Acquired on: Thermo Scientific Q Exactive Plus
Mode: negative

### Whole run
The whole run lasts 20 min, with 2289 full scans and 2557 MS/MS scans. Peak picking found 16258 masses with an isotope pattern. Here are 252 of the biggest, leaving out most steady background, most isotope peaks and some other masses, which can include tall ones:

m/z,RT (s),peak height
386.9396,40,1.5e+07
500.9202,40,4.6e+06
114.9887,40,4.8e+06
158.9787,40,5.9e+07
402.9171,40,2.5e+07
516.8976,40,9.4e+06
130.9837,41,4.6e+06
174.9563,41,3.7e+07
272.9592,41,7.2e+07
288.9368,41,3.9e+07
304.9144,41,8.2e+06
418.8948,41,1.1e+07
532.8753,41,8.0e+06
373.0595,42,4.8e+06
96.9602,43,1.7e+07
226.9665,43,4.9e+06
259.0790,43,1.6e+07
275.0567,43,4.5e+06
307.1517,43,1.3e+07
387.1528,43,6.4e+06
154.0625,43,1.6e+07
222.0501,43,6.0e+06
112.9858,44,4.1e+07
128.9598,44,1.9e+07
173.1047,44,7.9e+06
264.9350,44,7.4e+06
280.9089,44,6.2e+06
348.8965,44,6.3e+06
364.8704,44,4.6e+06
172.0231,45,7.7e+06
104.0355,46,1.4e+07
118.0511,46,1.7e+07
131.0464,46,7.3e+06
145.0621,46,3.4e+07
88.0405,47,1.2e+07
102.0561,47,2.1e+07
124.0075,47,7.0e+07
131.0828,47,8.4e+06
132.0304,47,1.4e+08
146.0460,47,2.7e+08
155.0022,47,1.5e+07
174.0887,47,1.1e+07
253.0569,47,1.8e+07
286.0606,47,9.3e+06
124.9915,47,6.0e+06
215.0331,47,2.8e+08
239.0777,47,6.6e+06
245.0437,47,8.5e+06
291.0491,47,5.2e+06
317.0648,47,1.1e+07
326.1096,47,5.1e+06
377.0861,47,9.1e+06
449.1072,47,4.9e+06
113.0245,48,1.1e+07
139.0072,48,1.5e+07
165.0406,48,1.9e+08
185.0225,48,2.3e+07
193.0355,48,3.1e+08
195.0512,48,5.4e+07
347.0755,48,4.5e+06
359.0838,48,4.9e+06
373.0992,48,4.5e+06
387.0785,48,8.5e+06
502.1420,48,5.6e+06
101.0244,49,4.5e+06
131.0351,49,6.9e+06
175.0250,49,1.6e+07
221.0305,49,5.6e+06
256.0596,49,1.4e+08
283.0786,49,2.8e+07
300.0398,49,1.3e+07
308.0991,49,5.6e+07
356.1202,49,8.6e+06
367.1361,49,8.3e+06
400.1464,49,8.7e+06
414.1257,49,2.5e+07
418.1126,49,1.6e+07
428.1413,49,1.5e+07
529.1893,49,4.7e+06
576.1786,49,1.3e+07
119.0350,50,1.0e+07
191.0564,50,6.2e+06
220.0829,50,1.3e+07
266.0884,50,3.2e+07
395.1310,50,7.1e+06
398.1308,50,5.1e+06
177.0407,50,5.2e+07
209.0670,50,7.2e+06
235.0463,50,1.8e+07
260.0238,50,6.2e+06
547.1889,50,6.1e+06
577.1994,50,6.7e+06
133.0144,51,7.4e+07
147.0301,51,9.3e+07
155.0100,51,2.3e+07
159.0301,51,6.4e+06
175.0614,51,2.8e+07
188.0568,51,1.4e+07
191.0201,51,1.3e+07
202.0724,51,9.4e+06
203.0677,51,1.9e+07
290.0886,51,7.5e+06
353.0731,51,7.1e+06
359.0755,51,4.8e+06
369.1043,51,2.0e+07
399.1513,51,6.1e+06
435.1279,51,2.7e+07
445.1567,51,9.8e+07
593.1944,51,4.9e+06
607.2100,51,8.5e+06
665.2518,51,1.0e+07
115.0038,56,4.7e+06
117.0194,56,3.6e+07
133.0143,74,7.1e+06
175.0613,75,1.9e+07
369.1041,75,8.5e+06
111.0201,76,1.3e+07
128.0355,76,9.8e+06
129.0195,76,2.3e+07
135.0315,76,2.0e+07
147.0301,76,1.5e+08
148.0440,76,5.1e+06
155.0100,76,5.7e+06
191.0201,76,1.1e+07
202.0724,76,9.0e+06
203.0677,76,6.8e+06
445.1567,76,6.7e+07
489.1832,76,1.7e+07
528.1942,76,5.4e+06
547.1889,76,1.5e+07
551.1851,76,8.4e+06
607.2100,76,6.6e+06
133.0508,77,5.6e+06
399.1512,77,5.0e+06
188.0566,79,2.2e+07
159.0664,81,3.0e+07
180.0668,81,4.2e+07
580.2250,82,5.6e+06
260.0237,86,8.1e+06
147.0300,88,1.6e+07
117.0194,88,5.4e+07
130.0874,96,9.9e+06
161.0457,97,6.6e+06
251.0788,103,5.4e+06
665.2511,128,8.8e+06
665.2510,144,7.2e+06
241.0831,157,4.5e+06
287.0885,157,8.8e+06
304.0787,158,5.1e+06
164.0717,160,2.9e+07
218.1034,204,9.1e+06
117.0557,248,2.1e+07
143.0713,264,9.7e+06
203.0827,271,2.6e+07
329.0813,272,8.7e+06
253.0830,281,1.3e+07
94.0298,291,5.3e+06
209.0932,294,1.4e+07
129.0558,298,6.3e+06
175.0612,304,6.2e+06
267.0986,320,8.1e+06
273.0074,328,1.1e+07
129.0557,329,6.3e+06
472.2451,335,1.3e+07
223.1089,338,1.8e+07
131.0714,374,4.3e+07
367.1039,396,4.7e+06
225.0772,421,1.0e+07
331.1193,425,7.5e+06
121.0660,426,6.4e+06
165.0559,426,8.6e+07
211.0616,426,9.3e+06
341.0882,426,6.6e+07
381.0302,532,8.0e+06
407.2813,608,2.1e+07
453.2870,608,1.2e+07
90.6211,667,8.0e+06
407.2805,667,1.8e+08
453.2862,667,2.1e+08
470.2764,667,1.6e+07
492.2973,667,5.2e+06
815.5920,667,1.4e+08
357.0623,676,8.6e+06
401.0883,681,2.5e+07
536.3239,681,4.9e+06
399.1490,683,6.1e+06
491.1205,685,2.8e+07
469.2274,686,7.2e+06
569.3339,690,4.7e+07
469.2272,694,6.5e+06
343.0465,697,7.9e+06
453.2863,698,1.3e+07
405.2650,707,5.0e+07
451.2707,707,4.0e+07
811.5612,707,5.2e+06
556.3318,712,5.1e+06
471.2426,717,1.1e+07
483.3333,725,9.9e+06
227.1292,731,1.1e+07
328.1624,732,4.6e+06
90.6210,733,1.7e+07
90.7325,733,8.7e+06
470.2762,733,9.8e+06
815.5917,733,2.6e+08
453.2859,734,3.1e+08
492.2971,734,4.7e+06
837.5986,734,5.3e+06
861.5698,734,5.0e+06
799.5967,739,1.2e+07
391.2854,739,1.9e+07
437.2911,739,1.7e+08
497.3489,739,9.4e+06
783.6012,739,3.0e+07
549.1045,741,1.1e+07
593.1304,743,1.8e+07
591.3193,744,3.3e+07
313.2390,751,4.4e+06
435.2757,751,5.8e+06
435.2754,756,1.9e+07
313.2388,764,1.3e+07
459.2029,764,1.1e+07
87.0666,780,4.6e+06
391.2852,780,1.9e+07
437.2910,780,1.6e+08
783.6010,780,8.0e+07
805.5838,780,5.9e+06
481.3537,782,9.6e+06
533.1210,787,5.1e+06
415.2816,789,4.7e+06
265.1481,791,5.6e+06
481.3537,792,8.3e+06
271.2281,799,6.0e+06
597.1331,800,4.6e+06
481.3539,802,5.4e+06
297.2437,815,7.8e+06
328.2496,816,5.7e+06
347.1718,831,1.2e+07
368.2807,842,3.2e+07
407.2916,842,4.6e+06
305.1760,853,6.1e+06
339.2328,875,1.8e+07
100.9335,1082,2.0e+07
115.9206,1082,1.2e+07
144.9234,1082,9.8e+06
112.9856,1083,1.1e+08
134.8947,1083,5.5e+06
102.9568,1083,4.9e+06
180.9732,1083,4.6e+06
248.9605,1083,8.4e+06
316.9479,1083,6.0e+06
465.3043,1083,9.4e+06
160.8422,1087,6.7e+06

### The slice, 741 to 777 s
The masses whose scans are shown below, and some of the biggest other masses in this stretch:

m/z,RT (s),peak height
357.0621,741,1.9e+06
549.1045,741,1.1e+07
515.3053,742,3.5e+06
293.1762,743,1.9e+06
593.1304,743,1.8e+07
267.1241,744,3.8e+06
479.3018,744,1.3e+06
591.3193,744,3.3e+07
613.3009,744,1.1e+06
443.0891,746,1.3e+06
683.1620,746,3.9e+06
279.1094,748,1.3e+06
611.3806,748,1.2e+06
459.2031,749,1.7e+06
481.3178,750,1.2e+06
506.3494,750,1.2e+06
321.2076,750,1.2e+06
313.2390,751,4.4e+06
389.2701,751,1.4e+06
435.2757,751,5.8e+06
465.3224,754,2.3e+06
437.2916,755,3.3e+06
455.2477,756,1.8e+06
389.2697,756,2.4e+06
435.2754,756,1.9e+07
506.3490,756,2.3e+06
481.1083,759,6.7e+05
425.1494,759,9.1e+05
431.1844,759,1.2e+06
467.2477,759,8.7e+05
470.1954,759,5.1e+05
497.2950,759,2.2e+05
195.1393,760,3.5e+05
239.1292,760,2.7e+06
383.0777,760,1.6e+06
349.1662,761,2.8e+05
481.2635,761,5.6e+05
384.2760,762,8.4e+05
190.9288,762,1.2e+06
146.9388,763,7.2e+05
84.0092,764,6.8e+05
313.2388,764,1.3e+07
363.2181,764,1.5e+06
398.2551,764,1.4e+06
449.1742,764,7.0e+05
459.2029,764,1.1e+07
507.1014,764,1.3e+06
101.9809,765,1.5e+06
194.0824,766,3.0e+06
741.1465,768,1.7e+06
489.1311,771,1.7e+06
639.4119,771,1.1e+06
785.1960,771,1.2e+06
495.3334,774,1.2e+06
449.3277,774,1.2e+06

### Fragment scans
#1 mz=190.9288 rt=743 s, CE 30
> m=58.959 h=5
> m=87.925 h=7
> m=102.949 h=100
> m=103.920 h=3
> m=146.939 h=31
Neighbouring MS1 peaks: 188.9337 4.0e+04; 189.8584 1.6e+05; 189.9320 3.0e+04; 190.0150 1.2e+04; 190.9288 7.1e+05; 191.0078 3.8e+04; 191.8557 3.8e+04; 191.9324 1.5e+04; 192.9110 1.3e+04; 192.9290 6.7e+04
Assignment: Reads as inorganic or metal-containing ion. (p = 0.80)

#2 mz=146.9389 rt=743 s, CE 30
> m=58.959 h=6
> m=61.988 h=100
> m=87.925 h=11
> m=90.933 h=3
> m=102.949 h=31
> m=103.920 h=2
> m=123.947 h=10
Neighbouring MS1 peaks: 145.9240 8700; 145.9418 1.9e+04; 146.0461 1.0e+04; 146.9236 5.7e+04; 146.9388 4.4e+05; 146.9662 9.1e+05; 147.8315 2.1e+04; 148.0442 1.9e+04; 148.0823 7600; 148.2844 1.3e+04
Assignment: Reads as inorganic or metal-containing ion. (p = 0.80) The spectrum may be mixed.

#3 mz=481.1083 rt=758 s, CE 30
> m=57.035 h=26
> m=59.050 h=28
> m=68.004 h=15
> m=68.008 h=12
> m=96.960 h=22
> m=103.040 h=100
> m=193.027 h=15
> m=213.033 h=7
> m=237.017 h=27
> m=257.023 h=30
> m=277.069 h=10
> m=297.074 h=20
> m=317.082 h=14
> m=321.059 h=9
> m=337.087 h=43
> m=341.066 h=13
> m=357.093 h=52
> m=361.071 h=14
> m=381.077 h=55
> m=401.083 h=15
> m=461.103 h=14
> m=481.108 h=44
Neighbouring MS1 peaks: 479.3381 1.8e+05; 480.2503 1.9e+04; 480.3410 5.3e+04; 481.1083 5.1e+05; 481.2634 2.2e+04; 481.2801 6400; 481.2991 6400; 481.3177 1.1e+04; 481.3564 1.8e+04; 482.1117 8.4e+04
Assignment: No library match. No formula scored well.

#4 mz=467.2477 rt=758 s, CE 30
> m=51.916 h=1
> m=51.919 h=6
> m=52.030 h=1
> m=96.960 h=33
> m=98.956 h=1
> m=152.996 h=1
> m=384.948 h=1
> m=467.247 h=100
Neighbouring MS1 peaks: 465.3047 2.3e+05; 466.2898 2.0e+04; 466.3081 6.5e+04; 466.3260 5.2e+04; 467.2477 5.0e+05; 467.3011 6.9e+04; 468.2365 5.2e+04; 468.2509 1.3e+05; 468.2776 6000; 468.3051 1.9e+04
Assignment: C25H39O6S-; most likely C25H40O6S as [M-H]-. No structure assigned. (p = 0.84).
Peak assignments: 96.960 HO4S-; 467.247 C25H39O6S- precursor
Candidates for C25H40O6S [M-H]-, with the chance of each: halisulfate 9, CC1CCC2C(=CCCC2(C)C)C1(C)CCC(CCCC1=CC(=O)OC1)COS(=O)(=O)O, p=0.43; CC1CCC2C(=CCCC2(C)C)C1(C)CCC(CCCC1=CCOC1=O)COS(=O)(=O)O, p=0.06; none of these, p=0.51

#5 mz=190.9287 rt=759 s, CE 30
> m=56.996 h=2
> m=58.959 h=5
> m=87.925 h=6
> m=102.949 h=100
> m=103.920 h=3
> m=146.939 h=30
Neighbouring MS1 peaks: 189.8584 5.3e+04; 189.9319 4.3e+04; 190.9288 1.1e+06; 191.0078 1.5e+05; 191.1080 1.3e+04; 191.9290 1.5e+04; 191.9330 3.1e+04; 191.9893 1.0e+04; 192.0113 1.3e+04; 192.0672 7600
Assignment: Reads as inorganic or metal-containing ion. (p = 0.80)

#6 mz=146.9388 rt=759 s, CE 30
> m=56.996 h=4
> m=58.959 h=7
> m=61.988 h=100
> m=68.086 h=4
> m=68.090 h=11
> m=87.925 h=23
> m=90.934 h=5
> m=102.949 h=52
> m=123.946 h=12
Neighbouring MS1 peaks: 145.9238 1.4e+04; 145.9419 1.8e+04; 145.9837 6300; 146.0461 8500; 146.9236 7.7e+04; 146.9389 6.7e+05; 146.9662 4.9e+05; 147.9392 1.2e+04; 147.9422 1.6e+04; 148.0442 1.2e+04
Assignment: Reads as inorganic or metal-containing ion. (p = 0.80)

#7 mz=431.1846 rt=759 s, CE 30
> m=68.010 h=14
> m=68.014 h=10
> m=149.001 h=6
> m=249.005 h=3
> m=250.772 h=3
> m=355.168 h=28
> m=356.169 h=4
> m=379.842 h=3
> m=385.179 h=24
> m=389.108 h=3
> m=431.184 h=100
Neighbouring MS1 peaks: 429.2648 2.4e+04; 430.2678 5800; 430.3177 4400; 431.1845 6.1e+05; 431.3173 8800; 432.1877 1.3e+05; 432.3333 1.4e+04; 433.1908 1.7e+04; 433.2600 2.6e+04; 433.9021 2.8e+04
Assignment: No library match. No formula scored well. Losses from the precursor: CH2O2 to 385.179.

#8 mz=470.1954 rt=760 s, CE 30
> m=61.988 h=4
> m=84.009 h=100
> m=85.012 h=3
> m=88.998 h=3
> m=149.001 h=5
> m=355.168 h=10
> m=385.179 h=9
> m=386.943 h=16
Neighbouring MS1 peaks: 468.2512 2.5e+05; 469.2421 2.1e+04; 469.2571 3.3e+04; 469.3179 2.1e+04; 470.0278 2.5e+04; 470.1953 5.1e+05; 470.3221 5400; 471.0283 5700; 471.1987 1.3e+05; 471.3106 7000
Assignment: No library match. Ranked ion formulas (unconfirmed): C22H33NO8P-, score 0.85. If right, neutral C22H34NO8P, [M-H]-. Under C22H33NO8P-: assigned ions: 385.179 C19H30O6P-, 355.168 C18H28O5P-, 149.001 C4H6O4P-, 84.009 C3H2NO2-.

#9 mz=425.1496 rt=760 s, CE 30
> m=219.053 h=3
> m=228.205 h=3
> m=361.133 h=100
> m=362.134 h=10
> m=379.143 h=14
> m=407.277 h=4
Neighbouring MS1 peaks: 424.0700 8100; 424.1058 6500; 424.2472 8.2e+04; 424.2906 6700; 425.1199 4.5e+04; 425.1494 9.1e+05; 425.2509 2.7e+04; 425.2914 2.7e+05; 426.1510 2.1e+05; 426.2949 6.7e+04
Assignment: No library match. No formula scored well. Losses from the precursor: CH2O2 to 379.143, CH2O2 + H2O to 361.133.

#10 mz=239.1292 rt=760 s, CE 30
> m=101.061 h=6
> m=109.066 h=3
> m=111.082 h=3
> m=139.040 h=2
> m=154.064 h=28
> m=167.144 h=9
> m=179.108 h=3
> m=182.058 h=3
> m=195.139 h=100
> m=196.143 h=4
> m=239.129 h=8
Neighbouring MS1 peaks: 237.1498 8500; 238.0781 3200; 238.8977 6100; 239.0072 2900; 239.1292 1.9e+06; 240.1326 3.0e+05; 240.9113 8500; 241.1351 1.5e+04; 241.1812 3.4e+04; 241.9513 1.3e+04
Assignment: C13H19O4-; most likely C13H20O4 as [M-H]-. No structure assigned. (p = 0.99).
Peak assignments: 101.061 C5H9O2-; 154.064 C8H10O3-•; 167.144 C11H19O- loss of C2O3; 195.139 C12H19O2- loss of CO2; 239.129 C13H19O4- precursor
Candidates for C13H20O4 [M-H]-, with the chance of each: CC(C)CC(=O)C1=C(O)C(CC(C)C)OC1=O, p=0.07; CC(C)(C)C(=O)C1(O)OC(=O)C=C1C(C)(C)C (in silico), p=0.07; none of these, p=0.86

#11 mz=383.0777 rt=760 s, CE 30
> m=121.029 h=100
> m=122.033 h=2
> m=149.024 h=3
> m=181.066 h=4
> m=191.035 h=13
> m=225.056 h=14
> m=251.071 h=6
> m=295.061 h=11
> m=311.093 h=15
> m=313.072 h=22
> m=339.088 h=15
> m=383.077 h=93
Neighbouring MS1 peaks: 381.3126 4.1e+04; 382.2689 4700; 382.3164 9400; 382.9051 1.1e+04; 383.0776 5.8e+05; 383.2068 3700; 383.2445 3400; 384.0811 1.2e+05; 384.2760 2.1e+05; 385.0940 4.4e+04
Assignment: C20H15O8-; most likely C20H16O8 as [M-H]-. No structure assigned. (p = 0.96).
Peak assignments: 121.029 C7H5O2-; 181.066 C13H9O-; 191.035 C10H7O4-; 225.056 C14H9O3-; 251.071 C16H11O3-; 295.061 C17H11O5- loss of C3H4O3; 311.093 C18H15O5- loss of C2O3; 313.072 C17H13O6- loss of C3H2O2; 339.088 C19H15O6- loss of CO2; 383.077 C20H15O8- precursor
Candidates for C20H16O8 [M-H]-, with the chance of each: O=C1OCCOC(=O)c2ccc(cc2)C(=O)OCCOC(=O)c2ccc1cc2, p=0.34; O=C1OCCOC(=O)c2ccccc2C(=O)OCCOC(=O)c2ccccc21, p=0.15; O=C1OCCOC(=O)c2cccc(c2)C(=O)OCCOC(=O)c2cccc1c2, p=0.09; none of these, p=0.42

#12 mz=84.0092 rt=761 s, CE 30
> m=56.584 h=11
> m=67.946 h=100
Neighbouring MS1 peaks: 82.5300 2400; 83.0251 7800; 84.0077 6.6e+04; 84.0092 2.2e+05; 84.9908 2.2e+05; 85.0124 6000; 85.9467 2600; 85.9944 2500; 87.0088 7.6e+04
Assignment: The ion is C3H2NO2-. This scan alone may not settle the call. Much of the strong signal is not assigned to this ion.

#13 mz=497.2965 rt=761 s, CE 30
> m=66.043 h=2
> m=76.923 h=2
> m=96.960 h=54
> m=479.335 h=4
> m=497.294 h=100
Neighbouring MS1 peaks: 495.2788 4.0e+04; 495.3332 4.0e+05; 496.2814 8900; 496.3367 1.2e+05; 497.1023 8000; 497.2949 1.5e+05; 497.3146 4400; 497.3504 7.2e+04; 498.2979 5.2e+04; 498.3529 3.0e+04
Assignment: Tentative composition C27H45O6S-. This scan alone may not settle the call. (p = 0.74).
Peak assignments: 96.960 HO4S-; 497.294 C27H45O6S- precursor
Candidates for C27H46O6S [M-H]-, with the chance of each: CC(C)CCCC(CO)C1CCC2C3CC=C4C(O)C(OS(=O)(=O)O)CCC4(C)C3CCC12C, p=0.05; CC(C)C(CCC(C)C1CCC2C3C(O)CC4CC(=O)CCC4(C)C3CCC12C)OS(=O)(=O)O (in silico), p=0.04; CC(C)CCCC(COS(=O)(=O)O)C1CCC2C3CC=C4C(O)C(O)CCC4(C)C3CCC12C, p=0.03; none of these, p=0.88

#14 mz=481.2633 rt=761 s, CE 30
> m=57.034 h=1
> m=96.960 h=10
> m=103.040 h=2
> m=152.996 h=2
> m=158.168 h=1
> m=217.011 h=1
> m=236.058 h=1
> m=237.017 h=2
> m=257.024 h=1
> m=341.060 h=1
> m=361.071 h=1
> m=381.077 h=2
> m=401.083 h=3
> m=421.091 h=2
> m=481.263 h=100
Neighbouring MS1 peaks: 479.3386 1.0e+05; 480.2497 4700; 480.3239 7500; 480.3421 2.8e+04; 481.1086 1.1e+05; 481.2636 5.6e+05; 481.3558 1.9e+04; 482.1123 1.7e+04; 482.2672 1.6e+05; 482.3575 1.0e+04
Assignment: Tentative composition C26H41O6S-. This scan alone may not settle the call.

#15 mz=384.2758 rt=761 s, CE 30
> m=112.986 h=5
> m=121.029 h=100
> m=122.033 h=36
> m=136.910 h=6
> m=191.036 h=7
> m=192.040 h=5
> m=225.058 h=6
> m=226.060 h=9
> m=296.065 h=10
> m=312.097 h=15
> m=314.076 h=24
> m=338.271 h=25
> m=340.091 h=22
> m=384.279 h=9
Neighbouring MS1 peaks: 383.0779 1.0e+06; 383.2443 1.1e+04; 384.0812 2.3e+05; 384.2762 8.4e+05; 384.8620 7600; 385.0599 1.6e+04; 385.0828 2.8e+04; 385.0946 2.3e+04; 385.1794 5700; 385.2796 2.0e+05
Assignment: Tentative composition C21H38NO5-. (p = 0.58).
Peak assignments: 121.029 C7H5O2-; 338.271 C20H36NO3- loss of CH2O2; 384.279 C21H38NO5- precursor

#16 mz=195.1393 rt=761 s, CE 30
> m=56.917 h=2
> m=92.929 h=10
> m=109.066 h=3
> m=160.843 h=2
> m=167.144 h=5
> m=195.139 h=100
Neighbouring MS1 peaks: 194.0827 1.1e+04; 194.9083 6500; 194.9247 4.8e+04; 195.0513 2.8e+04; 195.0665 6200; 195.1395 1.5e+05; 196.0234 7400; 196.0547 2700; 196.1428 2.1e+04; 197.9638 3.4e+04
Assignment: Comes out with scan 10, whose fragments include this mass, so it may be a piece formed before the scan. From this scan alone: C12H19O2-; most likely C12H20O2 as [M-H]-. No structure assigned.

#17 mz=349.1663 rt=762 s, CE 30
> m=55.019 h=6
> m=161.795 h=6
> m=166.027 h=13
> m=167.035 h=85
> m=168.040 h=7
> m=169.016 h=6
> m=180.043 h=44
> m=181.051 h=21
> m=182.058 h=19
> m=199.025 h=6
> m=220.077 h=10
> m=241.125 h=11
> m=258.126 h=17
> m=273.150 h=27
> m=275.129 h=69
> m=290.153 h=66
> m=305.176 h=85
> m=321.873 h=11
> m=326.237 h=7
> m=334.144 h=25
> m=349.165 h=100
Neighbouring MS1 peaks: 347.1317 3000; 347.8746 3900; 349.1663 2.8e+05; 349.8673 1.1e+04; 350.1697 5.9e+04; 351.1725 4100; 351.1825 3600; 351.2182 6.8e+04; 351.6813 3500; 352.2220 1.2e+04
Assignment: The ion is C19H25O6-. (p = 1.00). Class: Prenol lipids.
Peak assignments: 55.019 C3H3O-; 166.027 C8H6O4-•; 167.035 C8H7O4-; 180.043 C9H8O4-•; 181.051 C9H9O4-; 182.058 C9H10O4-•; 199.025 C8H7O6-; 258.126 C16H18O3-•; 273.150 C17H21O3- loss of C2H4O3; 275.129 C16H19O4- loss of C3H6O2; 290.153 C17H22O4-•; 305.176 C18H25O4- loss of CO2; 349.165 C19H25O6- precursor

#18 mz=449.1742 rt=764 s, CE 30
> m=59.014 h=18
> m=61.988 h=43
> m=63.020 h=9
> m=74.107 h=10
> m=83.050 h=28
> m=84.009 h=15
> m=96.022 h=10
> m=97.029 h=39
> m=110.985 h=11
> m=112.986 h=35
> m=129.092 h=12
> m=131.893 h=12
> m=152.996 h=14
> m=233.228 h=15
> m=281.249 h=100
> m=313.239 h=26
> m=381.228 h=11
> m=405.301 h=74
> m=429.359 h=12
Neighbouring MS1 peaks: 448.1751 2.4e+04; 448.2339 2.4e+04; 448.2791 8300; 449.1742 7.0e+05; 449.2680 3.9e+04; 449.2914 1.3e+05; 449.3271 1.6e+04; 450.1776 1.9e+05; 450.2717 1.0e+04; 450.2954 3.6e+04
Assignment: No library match. No formula scored well.

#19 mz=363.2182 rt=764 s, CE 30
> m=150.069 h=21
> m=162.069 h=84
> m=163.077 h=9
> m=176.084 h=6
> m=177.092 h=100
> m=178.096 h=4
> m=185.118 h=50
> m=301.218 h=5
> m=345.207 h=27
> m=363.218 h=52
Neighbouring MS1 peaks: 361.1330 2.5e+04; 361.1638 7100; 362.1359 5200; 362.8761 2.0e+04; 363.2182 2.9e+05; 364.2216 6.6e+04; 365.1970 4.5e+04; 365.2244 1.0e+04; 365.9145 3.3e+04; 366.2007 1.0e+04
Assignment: The ion is C21H31O5-. (p = 1.00).
Peak assignments: 150.069 C9H10O2-•; 162.069 C10H10O2-•; 163.077 C10H11O2-; 177.092 C11H13O2-; 185.118 C10H17O3-; 301.218 C20H29O2- loss of CH2O3; 345.207 C21H29O4- loss of H2O; 363.218 C21H31O5- precursor

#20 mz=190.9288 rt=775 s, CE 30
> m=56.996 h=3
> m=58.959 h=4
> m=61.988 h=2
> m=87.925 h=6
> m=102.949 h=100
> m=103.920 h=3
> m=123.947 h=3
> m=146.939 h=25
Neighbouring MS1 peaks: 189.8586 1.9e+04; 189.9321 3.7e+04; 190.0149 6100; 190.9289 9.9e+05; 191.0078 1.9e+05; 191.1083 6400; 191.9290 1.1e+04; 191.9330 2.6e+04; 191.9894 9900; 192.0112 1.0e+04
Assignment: Reads as inorganic or metal-containing ion. (p = 0.80)

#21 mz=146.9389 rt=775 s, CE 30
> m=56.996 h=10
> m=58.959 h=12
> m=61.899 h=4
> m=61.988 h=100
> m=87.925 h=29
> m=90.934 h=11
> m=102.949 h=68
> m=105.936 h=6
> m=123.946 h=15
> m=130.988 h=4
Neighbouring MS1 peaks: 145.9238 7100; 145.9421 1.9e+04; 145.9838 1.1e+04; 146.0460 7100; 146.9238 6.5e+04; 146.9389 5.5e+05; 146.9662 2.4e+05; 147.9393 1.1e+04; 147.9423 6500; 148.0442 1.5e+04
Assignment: Reads as inorganic or metal-containing ion. (p = 0.80)

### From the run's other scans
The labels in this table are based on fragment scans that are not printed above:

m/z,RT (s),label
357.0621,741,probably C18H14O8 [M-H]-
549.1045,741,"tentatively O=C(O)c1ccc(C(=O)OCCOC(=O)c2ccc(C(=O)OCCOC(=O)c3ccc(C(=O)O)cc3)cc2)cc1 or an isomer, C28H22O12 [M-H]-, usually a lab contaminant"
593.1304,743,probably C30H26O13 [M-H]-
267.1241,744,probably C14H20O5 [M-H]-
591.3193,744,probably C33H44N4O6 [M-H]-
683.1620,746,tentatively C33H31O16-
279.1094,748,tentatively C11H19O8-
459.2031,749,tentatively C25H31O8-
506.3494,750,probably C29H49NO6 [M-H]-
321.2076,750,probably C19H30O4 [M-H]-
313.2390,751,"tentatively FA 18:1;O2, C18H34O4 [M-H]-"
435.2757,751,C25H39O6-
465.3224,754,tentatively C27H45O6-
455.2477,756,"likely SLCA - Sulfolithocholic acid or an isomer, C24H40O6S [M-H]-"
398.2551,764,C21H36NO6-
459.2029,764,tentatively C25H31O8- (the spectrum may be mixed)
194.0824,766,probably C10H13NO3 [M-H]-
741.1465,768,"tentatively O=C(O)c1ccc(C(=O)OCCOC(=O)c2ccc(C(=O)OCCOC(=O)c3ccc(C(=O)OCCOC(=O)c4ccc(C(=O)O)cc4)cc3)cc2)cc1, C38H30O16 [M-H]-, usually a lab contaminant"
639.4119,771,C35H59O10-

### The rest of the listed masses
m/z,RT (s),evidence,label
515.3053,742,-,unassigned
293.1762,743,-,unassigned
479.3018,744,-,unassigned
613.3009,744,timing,probably [M+Na-2H]- of the molecule that gives 591.3193 (C33H44N4O6)
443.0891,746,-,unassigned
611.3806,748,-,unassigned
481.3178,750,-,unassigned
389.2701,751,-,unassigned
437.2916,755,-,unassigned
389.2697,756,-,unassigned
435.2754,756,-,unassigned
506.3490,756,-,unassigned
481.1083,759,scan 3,unassigned
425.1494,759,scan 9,unassigned
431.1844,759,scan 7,unassigned
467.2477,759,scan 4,probably C25H40O6S [M-H]-
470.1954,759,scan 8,unassigned
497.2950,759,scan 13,tentatively C27H45O6S-
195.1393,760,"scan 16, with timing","C12H19O2-, probably an in-source fragment of the molecule that gives 239.1292 (C13H20O4)"
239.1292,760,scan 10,probably C13H20O4 [M-H]-
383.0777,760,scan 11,probably C20H16O8 [M-H]-
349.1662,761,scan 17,C19H25O6-
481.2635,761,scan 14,tentatively C26H41O6S-
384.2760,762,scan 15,tentatively C21H38NO5-
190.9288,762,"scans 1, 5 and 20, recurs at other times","probably an inorganic or metal-containing ion (perhaps background, or a peak's tail)"
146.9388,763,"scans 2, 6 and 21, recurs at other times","probably an inorganic or metal-containing ion (perhaps background, or a peak's tail)"
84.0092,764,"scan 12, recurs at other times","probably C3H2NO2- (the spectrum may be mixed) (perhaps background, or a peak's tail)"
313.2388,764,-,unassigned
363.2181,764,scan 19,C21H31O5-
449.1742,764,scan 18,unassigned
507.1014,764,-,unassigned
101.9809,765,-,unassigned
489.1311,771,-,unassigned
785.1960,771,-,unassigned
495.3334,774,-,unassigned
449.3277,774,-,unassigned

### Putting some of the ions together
- At 744 s, 2 masses probably come from one molecule, C33H44N4O6: 591.3193 [M-H]- and 613.3009 [M+Na-2H]-.
- At 760 s, 2 masses probably come from one molecule, C13H20O4: 239.1292 [M-H]- and 195.1393 fragment.